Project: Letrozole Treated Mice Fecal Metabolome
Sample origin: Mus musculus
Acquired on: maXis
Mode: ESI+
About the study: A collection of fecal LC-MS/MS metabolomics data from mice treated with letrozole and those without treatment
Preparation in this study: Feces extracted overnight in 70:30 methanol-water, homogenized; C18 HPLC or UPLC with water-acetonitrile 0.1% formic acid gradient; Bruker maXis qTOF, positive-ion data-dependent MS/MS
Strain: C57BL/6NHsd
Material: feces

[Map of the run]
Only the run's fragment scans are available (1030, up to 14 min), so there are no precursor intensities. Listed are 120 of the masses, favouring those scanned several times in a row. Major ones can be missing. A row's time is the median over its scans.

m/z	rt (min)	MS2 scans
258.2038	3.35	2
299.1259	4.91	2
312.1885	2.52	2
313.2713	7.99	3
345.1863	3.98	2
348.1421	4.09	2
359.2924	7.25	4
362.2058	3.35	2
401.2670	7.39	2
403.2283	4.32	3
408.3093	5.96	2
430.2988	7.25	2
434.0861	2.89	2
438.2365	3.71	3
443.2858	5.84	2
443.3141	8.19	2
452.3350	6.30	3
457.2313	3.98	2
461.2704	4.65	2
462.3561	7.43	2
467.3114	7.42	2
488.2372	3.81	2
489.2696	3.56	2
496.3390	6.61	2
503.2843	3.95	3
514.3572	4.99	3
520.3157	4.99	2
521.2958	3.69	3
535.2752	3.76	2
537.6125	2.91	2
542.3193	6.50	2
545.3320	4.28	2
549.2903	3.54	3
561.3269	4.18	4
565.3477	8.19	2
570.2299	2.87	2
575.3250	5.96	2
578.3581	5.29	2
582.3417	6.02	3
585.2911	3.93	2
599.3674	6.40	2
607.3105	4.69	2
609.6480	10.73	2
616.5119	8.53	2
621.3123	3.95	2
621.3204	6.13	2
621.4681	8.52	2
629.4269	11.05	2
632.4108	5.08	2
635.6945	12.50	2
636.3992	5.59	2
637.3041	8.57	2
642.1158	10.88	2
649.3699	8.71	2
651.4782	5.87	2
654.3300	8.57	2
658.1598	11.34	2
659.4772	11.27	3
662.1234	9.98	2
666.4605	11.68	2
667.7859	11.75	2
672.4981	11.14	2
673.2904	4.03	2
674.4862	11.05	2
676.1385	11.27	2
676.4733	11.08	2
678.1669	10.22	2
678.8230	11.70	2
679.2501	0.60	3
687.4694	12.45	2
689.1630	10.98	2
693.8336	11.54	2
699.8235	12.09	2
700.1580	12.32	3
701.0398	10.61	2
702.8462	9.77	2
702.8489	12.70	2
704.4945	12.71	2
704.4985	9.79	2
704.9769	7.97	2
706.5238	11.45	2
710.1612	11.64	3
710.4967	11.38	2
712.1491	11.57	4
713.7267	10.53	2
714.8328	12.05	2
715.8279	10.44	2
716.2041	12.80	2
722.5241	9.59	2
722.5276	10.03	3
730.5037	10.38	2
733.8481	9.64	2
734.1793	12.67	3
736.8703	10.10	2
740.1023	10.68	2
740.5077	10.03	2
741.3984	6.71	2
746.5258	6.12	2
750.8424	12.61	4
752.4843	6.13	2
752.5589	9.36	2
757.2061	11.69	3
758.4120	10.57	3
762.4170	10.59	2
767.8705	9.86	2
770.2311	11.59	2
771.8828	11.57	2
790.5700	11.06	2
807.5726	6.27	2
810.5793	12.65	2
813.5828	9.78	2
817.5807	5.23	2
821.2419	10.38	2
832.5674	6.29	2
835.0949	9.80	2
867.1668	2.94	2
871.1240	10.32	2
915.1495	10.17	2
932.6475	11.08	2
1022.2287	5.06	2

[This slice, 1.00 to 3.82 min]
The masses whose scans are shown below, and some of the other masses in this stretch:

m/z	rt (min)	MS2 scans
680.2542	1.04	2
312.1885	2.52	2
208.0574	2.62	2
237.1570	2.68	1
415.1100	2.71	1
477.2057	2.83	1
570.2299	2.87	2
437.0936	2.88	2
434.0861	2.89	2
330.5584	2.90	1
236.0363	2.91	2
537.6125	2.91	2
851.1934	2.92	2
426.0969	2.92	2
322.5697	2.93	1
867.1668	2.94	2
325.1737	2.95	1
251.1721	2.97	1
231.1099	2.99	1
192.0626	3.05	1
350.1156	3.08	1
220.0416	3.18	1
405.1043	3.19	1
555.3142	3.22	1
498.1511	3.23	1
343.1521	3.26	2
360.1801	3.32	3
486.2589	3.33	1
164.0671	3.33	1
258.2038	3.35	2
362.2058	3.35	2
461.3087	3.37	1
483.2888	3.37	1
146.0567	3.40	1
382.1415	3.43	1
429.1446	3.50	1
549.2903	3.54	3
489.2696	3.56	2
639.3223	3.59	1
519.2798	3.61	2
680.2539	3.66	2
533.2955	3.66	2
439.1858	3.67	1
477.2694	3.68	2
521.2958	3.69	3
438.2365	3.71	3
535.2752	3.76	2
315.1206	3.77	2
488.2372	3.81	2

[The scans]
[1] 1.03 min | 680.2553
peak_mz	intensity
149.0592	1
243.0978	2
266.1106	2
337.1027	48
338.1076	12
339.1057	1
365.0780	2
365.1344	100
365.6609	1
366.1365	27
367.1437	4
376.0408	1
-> Tentative formulas, best first: C32H42NO15+ 0.20.

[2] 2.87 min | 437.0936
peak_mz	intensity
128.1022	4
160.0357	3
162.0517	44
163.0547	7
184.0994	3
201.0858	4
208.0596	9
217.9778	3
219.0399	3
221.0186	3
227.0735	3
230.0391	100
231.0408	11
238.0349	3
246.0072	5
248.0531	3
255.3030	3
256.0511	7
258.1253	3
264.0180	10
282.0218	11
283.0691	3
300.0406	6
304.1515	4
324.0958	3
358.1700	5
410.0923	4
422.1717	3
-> Ion formula C20H18N2NaO8+; adduct and structure open.
Fragment ions: m/z 282.0218 C11H8NO8+ | m/z 230.0391 C10H9NNaO4+ | m/z 162.0517 C7H9NNaO2+

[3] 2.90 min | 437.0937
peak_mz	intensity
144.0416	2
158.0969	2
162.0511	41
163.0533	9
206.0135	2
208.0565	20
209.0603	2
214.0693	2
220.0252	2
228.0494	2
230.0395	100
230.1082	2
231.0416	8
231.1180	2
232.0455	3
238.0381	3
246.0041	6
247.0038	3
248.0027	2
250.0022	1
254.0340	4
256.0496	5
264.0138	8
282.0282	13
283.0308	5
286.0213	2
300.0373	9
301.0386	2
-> Best ion formula, uncertain: C20H18N2NaO8+.
Fragment ions: m/z 230.0395 C10H9NNaO4+ | m/z 208.0565 C8H11NNaO4+ | m/z 162.0511 C7H9NNaO2+

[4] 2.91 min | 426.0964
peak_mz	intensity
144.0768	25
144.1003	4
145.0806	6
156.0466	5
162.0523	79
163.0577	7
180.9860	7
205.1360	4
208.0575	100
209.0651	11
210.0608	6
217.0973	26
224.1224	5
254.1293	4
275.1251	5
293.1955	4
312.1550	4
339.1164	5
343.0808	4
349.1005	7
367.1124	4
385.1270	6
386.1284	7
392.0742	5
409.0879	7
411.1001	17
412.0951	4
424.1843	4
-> Tentative formulas, best first: C17H20N3O8S+ 0.08.

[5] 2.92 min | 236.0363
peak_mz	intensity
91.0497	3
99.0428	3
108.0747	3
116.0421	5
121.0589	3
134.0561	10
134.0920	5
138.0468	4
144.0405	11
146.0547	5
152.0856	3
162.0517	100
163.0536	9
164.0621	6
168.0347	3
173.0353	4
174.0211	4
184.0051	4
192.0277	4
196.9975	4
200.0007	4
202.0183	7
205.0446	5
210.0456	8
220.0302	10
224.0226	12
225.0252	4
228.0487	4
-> Best ion formula, uncertain: C11H10NO3S+. This scan alone may not settle the call. Some main peaks are unassigned, so the spectrum may be mixed.

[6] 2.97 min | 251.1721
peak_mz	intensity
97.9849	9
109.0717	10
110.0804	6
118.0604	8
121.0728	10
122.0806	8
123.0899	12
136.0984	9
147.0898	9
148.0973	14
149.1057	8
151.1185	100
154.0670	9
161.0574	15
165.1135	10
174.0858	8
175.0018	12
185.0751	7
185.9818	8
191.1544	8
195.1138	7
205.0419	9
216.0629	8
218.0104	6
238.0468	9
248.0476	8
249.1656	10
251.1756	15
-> By mass alone: 149.1057 C9H13N2+, 147.0898 C9H11N2+, 123.0899 C7H11N2+, 122.0806 C4H12NO3+.

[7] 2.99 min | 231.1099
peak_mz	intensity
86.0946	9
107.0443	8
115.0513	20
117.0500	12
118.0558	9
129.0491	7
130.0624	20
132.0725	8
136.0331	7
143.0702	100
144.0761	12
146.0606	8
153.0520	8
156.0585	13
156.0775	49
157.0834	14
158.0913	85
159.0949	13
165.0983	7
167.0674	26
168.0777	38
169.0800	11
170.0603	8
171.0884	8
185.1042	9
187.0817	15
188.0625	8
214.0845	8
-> Losses from the precursor: C2H5NO2 to 156.0775. By mass alone: 86.0946 C5H12N+.

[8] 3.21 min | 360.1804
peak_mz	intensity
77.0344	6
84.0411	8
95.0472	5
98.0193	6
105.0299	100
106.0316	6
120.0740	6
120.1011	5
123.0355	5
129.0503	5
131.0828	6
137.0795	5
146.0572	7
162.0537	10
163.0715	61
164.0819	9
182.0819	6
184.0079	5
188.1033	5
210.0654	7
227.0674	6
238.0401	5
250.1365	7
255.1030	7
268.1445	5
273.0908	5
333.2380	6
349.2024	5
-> Ion formula C20H26NO5+; adduct and structure open. This scan alone may not settle the call. Some main peaks are unassigned, so the spectrum may be mixed.

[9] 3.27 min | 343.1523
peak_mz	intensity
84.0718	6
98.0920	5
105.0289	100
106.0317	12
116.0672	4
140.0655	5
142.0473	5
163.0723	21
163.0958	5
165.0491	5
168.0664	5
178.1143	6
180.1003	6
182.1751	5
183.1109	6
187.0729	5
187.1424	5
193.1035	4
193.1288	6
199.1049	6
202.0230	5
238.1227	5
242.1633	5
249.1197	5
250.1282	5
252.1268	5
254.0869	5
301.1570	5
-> Ion formula C20H23O5+; adduct and structure open. This scan alone may not settle the call. Some main peaks are unassigned, so the spectrum may be mixed.

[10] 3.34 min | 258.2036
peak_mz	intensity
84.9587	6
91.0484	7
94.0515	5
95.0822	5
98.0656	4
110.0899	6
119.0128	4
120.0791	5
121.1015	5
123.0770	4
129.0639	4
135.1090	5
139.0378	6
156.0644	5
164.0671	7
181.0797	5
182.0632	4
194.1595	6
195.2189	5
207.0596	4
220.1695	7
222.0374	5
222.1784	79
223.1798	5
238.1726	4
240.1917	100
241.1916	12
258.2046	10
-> Losses from the precursor: H2O to 240.1917.

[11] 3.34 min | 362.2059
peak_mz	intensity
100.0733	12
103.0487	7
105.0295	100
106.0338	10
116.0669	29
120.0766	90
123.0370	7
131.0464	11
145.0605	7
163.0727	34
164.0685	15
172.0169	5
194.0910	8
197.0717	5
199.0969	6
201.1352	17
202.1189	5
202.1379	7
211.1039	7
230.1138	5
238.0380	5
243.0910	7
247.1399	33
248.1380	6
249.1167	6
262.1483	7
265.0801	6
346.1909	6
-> Ion C19H28N3O4+, likely [M+H]+ of C19H27N3O4; structure open. This scan alone may not settle the call.
Fragment ions: m/z 247.1399 C14H19N2O2+ | m/z 230.1138 C14H16NO2+ | m/z 211.1039 C10H15N2O3+ | m/z 201.1352 C13H17N2+ | m/z 194.0910 C9H12N3O2+ | m/z 164.0685 C9H10NO2+ | m/z 163.0727 C10H11O2+ | m/z 131.0464 C7H5N3+• | m/z 103.0487 C3H7N2O2+

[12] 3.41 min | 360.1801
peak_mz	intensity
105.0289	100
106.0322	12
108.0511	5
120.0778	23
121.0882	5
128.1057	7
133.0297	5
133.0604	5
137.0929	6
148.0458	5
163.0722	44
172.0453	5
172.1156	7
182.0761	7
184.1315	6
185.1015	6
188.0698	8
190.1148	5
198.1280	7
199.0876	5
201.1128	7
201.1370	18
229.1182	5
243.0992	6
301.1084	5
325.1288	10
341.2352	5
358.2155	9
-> Best ion formula, uncertain: C20H26NO5+. Some main peaks are unassigned, so the spectrum may be mixed.

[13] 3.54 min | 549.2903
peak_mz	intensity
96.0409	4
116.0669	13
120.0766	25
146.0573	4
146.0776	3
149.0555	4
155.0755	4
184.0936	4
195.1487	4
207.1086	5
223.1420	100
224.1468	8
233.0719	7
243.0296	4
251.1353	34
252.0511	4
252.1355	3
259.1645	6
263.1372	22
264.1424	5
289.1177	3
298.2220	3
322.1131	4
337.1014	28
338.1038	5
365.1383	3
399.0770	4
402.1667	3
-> Ion C27H41N4O8+, likely [M+H]+ of C27H40N4O8; structure open. This scan alone may not settle the call.
Fragment ions: m/z 337.1014 C15H17N2O7+ | m/z 263.1372 C14H19N2O3+ | m/z 251.1353 C13H19N2O3+ | m/z 223.1420 C12H19N2O2+

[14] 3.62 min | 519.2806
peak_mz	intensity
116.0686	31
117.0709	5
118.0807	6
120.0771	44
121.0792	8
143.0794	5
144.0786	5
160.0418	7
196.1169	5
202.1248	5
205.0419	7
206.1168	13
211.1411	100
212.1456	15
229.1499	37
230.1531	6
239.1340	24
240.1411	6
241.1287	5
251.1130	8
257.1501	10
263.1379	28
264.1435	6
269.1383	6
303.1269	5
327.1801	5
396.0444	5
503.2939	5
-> Ion C26H39N4O7+, likely [M+H]+ of C26H38N4O7; structure open. Likely class: Carboxylic acids and derivatives.
Fragment ions: m/z 303.1269 C11H19N4O6+ | m/z 257.1501 C17H21O2+ | m/z 240.1411 C9H22NO6+ | m/z 211.1411 C11H19N2O2+ | m/z 205.0419 C6H9N2O6+ | m/z 196.1169 C7H18NO5+ | m/z 144.0786 C10H10N+ | m/z 143.0794 C6H11N2O2+ | m/z 116.0686 C5H10NO2+

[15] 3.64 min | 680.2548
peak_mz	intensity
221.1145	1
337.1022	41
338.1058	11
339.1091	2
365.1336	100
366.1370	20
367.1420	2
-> Tentative formulas, best first: C32H42NO15+ 0.30.

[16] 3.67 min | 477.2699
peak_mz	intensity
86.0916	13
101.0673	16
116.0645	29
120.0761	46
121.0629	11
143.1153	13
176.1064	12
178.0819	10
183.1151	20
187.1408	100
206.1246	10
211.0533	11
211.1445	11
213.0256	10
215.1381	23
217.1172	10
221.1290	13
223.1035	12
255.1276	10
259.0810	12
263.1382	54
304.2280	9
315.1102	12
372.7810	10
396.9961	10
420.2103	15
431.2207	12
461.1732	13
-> Best ion formula, uncertain: C24H37N4O6+.
Fragment ions: m/z 420.2103 C21H30N3O6+ | m/z 255.1276 C7H19N4O6+ | m/z 221.1290 C17H17+ | m/z 217.1172 C9H17N2O4+ | m/z 215.1381 C10H19N2O3+ | m/z 211.1445 C16H19+ | m/z 187.1408 C9H19N2O2+ | m/z 183.1151 C14H15+ | m/z 143.1153 C7H15N2O+ | m/z 121.0629 C8H9O+ | m/z 120.0761 C3H10N3O2+

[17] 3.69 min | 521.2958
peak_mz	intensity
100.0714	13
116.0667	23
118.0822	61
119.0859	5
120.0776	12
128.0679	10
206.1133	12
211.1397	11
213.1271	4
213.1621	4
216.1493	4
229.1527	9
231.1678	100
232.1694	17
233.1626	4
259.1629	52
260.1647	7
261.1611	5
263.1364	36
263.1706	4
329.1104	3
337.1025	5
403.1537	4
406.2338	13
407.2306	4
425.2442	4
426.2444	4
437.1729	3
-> Best ion formula, uncertain: C26H41N4O7+.
Fragment ions: m/z 406.2338 C24H30N4O2+• | m/z 263.1364 C14H19N2O3+ | m/z 261.1611 C20H21+ | m/z 259.1629 C12H23N2O4+ | m/z 233.1626 C14H21N2O+ | m/z 231.1678 C11H23N2O3+ | m/z 229.1527 C11H21N2O3+

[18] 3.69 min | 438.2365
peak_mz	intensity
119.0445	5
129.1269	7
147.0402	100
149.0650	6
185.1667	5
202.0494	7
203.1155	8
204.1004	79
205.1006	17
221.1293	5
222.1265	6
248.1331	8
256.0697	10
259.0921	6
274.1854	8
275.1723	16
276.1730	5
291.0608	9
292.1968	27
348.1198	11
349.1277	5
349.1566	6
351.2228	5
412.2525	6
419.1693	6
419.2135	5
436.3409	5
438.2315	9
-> Likely Dicoumaroyl Spermidine, O=C(C=Cc1ccc(O)cc1)NCCCCNCCCNC(=O)C=Cc1ccc(O)cc1 (C25H31N3O4, [M+H]+).
Possible structures for C25H31N3O4 [M+H]+ (probability): Dicoumaroyl Spermidine, O=C(C=Cc1ccc(O)cc1)NCCCCNCCCNC(=O)C=Cc1ccc(O)cc1: 0.73 | O=C1CC(c2ccc(O)cc2)NCCCN(C(=O)C=Cc2ccc(O)cc2)CCCCN1: 0.07 | none of these: 0.20
Fragment ions: m/z 438.2315 C25H32N3O4+ (precursor) | m/z 292.1968 C16H26N3O2+ | m/z 275.1723 C16H23N2O2+ | m/z 256.0697 C13H10N3O3+ | m/z 222.1265 C16H16N+ | m/z 221.1293 C17H17+ | m/z 204.1004 C12H14NO2+ from *CCCNC(=O)C=Cc1ccc(O)cc1 | m/z 203.1155 C12H15N2O+ | m/z 147.0402 C7H5N3O+• | m/z 129.1269 C8H17O+ | m/z 119.0445 C3H7N2O3+

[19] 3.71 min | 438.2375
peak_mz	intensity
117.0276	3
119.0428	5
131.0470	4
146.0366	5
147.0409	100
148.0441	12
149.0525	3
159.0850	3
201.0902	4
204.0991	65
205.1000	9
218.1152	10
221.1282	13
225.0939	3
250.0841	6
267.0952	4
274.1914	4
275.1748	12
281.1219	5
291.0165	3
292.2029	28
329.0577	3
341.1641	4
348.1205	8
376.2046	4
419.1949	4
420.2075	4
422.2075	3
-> Likely Dicoumaroyl Spermidine, O=C(C=Cc1ccc(O)cc1)NCCCCNCCCNC(=O)C=Cc1ccc(O)cc1 (C25H31N3O4, [M+H]+).
Possible structures for C25H31N3O4 [M+H]+ (probability): Dicoumaroyl Spermidine, O=C(C=Cc1ccc(O)cc1)NCCCCNCCCNC(=O)C=Cc1ccc(O)cc1: 0.75 | O=C1CC(c2ccc(O)cc2)NCCCN(C(=O)C=Cc2ccc(O)cc2)CCCCN1: 0.07 | none of these: 0.18
Fragment ions: m/z 292.2029 C21H26N+ | m/z 275.1748 C21H23+ | m/z 250.0841 C16H12NO2+ | m/z 218.1152 C13H16NO2+ from *CCCCNC(=O)C=Cc1ccc(O)cc1 | m/z 204.0991 C12H14NO2+ from *CCCNC(=O)C=Cc1ccc(O)cc1 | m/z 147.0409 C7H5N3O+• | m/z 119.0428 C3H7N2O3+

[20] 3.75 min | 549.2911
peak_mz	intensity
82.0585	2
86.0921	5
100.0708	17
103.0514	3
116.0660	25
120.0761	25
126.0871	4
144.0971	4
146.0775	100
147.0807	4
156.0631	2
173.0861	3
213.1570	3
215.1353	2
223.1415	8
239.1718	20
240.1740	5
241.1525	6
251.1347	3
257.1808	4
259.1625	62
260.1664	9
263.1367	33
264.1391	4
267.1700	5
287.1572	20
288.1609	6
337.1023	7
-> Best ion formula, uncertain: C27H41N4O8+.
Fragment ions: m/z 287.1572 C13H23N2O5+ | m/z 263.1367 C14H19N2O3+ | m/z 259.1625 C12H23N2O4+ | m/z 241.1525 C12H21N2O3+ | m/z 239.1718 C13H23N2O2+ | m/z 223.1415 C12H19N2O2+ | m/z 120.0761 C3H10N3O2+

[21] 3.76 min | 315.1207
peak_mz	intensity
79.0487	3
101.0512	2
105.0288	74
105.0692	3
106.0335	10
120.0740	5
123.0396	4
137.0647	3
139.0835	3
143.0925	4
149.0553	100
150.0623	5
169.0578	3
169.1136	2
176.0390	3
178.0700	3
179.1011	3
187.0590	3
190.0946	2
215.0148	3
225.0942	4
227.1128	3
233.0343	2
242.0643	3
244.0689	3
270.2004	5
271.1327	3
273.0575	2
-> Ion formula C18H19O5+; adduct and structure open. Some main peaks are unassigned, so the spectrum may be mixed.

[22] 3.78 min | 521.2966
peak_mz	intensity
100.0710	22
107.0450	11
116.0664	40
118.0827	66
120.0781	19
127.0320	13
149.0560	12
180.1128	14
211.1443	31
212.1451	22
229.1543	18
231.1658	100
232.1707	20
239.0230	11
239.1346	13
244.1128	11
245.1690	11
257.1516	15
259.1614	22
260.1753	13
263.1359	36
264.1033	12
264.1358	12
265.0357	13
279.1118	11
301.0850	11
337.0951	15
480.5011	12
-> Ion C26H41N4O7+, likely [M+H]+ of C26H40N4O7; structure open. This scan alone may not settle the call.
Fragment ions: m/z 301.0850 C11H15N3O7+• | m/z 279.1118 C22H15+ | m/z 264.1358 C18H18NO+ | m/z 263.1359 C14H19N2O3+ | m/z 260.1753 C17H24O2+• | m/z 259.1614 C12H23N2O4+ | m/z 257.1516 C17H21O2+ | m/z 244.1128 C6H18N3O7+ | m/z 229.1543 C14H19N3+• | m/z 211.1443 C16H19+ | m/z 180.1128 C11H16O2+• | m/z 149.0560 C7H7N3O+• | m/z 107.0450 C2H7N2O3+

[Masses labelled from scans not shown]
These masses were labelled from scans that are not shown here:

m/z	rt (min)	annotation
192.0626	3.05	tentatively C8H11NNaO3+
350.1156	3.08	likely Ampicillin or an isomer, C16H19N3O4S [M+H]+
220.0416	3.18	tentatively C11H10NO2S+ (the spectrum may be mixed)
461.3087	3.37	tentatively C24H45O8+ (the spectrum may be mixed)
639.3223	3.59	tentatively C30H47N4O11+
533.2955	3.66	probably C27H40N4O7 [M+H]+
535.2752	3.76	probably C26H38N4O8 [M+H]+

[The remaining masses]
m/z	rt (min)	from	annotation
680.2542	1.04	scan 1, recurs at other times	unknown (perhaps background, or a peak's tail)
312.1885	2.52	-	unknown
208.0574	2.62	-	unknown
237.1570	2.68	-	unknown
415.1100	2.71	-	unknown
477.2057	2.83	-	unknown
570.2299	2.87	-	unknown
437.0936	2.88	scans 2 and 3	C20H18N2NaO8+
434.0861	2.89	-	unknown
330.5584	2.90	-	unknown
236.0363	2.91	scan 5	tentatively C11H10NO3S+ (the spectrum may be mixed)
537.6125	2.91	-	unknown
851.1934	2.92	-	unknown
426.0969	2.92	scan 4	unknown
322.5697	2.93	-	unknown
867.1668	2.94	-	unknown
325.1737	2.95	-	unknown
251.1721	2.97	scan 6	unknown
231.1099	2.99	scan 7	unknown
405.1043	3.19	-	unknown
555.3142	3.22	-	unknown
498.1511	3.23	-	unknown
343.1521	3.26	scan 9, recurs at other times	probably C20H23O5+ (the spectrum may be mixed) (perhaps background, or a peak's tail)
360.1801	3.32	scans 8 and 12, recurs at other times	probably C20H26NO5+ (the spectrum may be mixed) (perhaps background, or a peak's tail)
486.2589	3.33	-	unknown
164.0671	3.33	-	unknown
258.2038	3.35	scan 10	unknown
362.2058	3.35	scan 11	probably C19H27N3O4 [M+H]+
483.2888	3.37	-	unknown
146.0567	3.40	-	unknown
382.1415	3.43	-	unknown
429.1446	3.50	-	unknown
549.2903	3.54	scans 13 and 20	probably C27H40N4O8 [M+H]+
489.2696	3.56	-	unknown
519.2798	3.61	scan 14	probably C26H38N4O7 [M+H]+
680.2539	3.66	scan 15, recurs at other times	unknown (perhaps background, or a peak's tail)
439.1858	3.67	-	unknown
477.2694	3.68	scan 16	tentatively C24H37N4O6+
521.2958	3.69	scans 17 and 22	probably C26H40N4O7 [M+H]+
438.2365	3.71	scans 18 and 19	likely Dicoumaroyl Spermidine, C25H31N3O4 [M+H]+
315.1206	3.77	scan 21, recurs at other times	probably C18H19O5+ (the spectrum may be mixed) (perhaps background, or a peak's tail)
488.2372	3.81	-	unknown